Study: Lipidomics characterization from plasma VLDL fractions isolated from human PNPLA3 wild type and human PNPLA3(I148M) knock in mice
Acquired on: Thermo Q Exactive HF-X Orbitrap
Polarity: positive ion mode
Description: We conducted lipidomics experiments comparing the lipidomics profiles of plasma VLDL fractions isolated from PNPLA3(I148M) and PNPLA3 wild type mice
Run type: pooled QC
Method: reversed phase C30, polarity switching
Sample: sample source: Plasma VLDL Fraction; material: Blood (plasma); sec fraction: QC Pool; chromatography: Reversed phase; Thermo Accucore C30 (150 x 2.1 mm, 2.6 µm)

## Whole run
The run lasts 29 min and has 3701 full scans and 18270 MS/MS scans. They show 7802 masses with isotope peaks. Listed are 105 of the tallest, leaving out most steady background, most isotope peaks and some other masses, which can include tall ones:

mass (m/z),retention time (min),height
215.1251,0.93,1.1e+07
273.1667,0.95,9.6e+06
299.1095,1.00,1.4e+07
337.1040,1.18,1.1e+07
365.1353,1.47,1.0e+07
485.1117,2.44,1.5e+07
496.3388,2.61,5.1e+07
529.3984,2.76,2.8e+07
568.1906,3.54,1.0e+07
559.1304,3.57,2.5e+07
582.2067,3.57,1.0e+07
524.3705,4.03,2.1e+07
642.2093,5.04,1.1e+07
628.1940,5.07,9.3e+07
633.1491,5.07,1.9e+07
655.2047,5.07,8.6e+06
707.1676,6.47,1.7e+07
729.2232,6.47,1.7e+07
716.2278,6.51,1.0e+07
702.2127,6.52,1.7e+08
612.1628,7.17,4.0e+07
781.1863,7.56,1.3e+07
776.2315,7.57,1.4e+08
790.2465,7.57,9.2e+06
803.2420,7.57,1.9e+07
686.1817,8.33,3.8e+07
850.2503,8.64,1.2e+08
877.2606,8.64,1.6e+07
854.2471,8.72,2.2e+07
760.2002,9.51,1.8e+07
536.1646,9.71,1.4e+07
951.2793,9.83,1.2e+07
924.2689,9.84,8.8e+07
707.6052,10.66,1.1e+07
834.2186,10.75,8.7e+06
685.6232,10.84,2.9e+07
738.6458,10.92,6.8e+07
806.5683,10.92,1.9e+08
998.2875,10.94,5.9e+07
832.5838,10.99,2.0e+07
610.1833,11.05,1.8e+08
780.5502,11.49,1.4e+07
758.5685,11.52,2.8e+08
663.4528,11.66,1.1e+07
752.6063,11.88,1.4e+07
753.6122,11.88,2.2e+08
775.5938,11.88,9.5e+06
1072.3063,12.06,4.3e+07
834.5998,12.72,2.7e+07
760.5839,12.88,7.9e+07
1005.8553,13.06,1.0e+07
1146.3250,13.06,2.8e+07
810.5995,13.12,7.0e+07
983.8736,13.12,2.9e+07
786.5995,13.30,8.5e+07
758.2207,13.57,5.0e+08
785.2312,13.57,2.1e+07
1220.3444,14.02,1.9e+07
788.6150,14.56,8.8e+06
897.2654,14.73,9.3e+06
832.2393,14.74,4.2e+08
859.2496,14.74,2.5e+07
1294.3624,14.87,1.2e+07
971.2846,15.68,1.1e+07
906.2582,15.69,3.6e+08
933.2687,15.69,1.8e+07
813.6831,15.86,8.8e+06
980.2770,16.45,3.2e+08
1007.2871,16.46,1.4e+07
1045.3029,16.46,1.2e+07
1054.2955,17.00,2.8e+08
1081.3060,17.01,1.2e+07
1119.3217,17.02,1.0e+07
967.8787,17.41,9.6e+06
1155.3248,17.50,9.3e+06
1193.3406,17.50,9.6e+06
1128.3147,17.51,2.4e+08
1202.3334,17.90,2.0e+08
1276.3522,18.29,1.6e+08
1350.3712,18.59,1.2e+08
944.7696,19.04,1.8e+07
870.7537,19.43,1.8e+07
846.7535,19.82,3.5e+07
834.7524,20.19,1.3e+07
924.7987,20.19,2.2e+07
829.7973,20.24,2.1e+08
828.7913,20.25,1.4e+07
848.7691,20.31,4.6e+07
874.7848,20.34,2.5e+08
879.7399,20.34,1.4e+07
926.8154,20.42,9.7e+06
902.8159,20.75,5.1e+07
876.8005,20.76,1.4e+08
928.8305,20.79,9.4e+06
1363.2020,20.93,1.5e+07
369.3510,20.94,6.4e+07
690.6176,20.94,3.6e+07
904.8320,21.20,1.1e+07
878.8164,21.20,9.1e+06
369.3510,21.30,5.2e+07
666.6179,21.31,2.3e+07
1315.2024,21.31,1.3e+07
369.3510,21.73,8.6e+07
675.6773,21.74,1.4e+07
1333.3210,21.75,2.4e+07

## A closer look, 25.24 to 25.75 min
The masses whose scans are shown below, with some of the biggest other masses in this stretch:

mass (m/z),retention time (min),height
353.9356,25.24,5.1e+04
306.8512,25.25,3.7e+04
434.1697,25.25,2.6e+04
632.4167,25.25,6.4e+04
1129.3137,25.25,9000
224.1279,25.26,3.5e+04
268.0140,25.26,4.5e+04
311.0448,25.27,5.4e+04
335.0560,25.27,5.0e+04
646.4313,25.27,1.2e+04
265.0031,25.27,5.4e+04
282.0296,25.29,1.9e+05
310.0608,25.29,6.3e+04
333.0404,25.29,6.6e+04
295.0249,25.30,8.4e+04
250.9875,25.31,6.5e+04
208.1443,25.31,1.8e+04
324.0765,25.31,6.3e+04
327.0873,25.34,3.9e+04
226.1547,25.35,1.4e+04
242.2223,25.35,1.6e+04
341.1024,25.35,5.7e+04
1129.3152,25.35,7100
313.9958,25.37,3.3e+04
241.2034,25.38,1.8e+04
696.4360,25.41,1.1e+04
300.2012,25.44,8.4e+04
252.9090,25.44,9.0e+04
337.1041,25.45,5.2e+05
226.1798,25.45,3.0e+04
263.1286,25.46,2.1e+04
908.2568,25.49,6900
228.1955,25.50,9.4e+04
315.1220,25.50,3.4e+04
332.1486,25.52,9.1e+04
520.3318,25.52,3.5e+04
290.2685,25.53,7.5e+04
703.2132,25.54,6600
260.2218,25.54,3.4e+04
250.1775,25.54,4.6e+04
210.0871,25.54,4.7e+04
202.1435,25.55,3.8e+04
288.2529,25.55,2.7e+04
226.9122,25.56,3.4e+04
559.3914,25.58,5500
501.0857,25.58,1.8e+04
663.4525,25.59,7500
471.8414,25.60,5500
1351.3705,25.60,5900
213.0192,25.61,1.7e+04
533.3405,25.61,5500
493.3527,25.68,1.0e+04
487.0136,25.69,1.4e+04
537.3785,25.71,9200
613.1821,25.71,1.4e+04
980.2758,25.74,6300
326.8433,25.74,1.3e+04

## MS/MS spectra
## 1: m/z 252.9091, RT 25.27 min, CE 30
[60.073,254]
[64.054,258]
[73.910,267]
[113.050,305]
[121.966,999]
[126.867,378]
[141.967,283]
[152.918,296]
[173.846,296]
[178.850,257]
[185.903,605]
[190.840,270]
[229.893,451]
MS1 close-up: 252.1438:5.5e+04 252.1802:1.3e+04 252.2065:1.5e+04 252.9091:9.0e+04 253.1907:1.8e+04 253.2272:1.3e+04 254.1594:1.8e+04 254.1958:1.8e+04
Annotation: Likely inorganic or metal-containing ion. The spectrum may be mixed.

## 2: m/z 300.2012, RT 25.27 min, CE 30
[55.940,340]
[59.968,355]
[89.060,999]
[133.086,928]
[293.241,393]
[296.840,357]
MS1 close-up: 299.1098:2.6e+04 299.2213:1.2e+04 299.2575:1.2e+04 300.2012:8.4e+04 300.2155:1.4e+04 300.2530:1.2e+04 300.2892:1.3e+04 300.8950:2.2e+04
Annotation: Tentative composition C12H30NO7+.
Ranked candidates for C12H26O7 [M+NH4]+:
Hexaethylene glycol, OCCOCCOCCOCCOCCOCCO 0.47
other 0.53
Peaks:
133.086 C6H13O3+
89.060 C4H9O2+

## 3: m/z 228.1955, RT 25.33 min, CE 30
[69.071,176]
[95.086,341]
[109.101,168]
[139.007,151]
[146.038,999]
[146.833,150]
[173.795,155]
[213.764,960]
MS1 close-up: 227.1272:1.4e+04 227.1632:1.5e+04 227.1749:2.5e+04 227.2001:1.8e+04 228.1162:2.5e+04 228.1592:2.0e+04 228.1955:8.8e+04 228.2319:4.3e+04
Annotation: Tentative composition C13H26NO2+. Much of the strong signal is not assigned to this ion. The spectrum may be mixed.

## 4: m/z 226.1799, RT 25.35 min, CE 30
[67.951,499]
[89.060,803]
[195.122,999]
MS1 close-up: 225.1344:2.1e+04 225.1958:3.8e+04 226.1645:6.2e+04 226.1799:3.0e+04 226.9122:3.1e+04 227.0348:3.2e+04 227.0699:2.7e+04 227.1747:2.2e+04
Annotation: Tentative composition C13H24NO2+. A better scan would help confirm this. Much of the strong signal is not assigned to this ion. The spectrum may be mixed.

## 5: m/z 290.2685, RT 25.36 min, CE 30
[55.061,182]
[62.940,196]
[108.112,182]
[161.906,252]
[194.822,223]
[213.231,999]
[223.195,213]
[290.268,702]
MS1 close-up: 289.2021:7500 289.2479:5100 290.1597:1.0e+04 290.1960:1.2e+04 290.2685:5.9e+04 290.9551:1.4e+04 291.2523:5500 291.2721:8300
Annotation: Tentative composition C16H36NO3+. A better scan would help confirm this.

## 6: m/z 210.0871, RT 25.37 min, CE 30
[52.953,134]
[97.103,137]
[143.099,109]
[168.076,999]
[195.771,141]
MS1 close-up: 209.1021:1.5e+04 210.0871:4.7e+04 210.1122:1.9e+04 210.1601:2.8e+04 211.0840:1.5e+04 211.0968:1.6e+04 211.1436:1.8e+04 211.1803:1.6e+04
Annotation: Tentative composition C9H12N3O3+. The spectrum may be mixed.
Peaks:
168.076 C7H10N3O2+ loss of C2H2O

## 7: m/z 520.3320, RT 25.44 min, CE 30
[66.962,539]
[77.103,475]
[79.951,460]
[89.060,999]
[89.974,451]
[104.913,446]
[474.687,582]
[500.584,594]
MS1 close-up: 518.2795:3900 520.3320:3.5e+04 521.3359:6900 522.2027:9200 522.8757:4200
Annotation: Likely undecaethylene glycol, OCCOCCOCCOCCOCCOCCOCCOCCOCCOCCOCCO (C22H46O12, [M+NH4]+). Much of the strong signal is not assigned to this ion.

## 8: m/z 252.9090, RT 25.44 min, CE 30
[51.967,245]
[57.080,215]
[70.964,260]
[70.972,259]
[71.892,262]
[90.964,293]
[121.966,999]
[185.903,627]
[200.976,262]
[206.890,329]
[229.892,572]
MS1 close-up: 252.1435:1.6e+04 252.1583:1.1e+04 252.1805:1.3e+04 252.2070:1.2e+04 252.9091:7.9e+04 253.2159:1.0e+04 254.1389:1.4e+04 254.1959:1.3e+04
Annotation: Likely inorganic or metal-containing ion.

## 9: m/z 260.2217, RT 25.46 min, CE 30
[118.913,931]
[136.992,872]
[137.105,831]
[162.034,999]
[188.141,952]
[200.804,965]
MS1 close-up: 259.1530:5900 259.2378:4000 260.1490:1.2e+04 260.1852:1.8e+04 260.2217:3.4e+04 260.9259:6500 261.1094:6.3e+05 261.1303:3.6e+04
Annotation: Tentative composition C14H30NO3+. Much of the strong signal is not assigned to this ion.

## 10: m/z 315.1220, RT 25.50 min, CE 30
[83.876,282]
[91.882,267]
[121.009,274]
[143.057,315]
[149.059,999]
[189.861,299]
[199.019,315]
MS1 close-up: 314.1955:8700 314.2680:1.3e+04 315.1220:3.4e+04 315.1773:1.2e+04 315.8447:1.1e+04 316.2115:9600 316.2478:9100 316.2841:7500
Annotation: Tentative composition C18H19O5+. Much of the strong signal is not assigned to this ion. The spectrum may be mixed.

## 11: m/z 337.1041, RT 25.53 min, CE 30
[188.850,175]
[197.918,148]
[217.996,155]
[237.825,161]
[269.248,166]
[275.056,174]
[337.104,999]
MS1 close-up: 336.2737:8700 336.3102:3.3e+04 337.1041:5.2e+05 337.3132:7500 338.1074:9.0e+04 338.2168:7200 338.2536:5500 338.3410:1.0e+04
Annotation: Tentative composition C18H18NaO5+. Another ion of the same compound would help confirm this.

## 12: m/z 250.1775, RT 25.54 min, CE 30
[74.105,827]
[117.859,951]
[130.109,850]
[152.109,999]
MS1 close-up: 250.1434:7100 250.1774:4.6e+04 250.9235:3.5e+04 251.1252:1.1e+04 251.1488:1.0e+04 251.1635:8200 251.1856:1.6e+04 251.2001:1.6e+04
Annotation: Composition C13H25NNaO2+; not identified further. Another ion of the same compound would help confirm this. Much of the strong signal is not assigned to this ion.

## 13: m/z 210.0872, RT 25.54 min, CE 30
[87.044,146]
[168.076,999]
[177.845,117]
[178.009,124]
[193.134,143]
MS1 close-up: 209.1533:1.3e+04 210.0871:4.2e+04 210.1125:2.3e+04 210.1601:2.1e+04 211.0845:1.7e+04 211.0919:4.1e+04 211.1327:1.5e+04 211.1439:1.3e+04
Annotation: Losses from the precursor: C2H2O to 168.076. Low-mass fragments fit 87.044 C4H7O2+. No confident formula. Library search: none. The spectrum may be mixed.

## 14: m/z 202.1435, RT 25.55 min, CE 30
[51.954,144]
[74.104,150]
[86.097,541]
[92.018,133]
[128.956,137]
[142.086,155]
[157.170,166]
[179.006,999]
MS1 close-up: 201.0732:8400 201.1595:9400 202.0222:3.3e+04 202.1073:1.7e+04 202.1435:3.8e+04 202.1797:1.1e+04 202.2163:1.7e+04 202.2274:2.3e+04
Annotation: Low-mass fragments fit 86.097 C5H12N+. No confident formula. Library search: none. The spectrum may be mixed.

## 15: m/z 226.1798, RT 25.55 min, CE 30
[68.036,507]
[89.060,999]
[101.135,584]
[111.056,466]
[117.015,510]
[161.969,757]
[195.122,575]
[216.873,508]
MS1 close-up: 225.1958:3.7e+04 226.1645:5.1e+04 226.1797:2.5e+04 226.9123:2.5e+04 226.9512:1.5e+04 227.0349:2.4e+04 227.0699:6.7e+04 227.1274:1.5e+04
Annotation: Tentative composition C13H24NO2+. Much of the strong signal is not assigned to this ion. The spectrum may be mixed.

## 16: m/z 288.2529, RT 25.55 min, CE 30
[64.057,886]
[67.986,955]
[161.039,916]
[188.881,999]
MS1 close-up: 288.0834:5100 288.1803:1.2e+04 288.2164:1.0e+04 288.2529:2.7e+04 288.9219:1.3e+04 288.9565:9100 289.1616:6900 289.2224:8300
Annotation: Tentative composition C16H34NO3+. Much of the strong signal is not assigned to this ion. The spectrum may be mixed.

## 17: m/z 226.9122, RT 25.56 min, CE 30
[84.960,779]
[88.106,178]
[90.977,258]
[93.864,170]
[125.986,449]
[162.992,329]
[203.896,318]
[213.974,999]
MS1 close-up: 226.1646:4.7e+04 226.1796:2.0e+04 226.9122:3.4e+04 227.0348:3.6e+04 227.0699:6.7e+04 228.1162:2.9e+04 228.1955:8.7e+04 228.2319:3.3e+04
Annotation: Likely inorganic or metal-containing ion. The spectrum may be mixed.

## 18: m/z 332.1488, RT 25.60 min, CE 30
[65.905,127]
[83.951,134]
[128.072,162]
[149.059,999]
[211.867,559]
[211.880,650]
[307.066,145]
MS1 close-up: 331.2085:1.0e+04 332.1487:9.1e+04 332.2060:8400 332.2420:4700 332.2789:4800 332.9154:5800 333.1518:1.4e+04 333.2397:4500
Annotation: Tentative composition C18H22NO5+. Much of the strong signal is not assigned to this ion.

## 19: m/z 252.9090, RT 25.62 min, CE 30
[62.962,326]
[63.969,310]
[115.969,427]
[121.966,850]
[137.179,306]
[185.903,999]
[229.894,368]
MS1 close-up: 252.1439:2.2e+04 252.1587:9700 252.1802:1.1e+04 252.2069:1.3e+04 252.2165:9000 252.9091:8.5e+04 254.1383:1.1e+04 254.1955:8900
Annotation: Likely inorganic or metal-containing ion.

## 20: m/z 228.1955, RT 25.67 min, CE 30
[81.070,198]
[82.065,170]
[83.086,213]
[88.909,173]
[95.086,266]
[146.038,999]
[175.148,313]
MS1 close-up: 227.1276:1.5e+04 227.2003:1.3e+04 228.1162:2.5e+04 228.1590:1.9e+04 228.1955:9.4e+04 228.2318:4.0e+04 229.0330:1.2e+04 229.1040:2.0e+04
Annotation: Composition C13H26NO2+; not identified further. The spectrum may be mixed.

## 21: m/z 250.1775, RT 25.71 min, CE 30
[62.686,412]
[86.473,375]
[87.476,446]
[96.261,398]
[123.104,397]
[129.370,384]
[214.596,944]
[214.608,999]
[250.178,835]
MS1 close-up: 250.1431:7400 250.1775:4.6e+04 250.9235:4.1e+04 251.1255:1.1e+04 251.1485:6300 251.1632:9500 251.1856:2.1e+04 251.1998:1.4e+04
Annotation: Composition C13H25NNaO2+; not identified further. Another ion of the same compound would help confirm this. Much of the strong signal is not assigned to this ion.

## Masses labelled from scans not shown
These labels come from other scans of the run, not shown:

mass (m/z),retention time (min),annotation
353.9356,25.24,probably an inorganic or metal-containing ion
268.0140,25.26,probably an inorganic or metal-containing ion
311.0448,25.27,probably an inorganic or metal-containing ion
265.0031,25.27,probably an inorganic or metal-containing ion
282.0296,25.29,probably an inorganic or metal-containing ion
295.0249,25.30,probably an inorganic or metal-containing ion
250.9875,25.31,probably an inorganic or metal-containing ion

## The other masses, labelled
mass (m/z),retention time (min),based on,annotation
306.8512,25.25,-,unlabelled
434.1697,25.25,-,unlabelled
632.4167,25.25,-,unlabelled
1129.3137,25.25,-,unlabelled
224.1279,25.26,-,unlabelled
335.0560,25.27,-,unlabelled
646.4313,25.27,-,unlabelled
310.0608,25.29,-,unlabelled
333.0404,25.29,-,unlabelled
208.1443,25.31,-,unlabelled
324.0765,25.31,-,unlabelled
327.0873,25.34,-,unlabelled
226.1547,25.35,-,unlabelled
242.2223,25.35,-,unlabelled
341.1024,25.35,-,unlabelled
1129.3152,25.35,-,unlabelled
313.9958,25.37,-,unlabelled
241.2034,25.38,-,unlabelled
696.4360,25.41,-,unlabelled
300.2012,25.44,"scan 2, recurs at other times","tentatively C12H30NO7+ (perhaps background, or a peak's tail)"
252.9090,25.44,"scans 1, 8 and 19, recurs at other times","probably an inorganic or metal-containing ion (perhaps background, or a peak's tail)"
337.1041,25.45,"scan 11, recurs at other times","tentatively C18H18NaO5+ (perhaps background, or a peak's tail)"
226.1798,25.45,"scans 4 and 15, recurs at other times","tentatively C13H24NO2+ (the spectrum may be mixed) (perhaps background, or a peak's tail)"
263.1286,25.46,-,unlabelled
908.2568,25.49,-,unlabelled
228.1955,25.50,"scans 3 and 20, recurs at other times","tentatively C13H26NO2+ (the spectrum may be mixed) (perhaps background, or a peak's tail)"
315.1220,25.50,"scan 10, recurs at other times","tentatively C18H19O5+ (the spectrum may be mixed) (perhaps background, or a peak's tail)"
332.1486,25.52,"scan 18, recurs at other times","tentatively C18H22NO5+ (the spectrum may be mixed) (perhaps background, or a peak's tail)"
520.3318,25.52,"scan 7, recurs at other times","likely undecaethylene glycol, C22H46O12 [M+NH4]+ (the spectrum may be mixed), usually a lab contaminant (perhaps background, or a peak's tail)"
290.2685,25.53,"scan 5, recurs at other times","tentatively C16H36NO3+ (perhaps background, or a peak's tail)"
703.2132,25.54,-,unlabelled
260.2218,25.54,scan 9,tentatively C14H30NO3+ (the spectrum may be mixed)
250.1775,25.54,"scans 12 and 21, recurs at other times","probably C13H25NNaO2+ (the spectrum may be mixed) (perhaps background, or a peak's tail)"
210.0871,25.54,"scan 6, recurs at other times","tentatively C9H12N3O3+ (the spectrum may be mixed) (perhaps background, or a peak's tail)"
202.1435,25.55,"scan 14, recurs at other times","unlabelled (perhaps background, or a peak's tail)"
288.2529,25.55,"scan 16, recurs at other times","tentatively C16H34NO3+ (the spectrum may be mixed) (perhaps background, or a peak's tail)"
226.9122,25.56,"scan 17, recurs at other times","probably an inorganic or metal-containing ion (perhaps background, or a peak's tail)"
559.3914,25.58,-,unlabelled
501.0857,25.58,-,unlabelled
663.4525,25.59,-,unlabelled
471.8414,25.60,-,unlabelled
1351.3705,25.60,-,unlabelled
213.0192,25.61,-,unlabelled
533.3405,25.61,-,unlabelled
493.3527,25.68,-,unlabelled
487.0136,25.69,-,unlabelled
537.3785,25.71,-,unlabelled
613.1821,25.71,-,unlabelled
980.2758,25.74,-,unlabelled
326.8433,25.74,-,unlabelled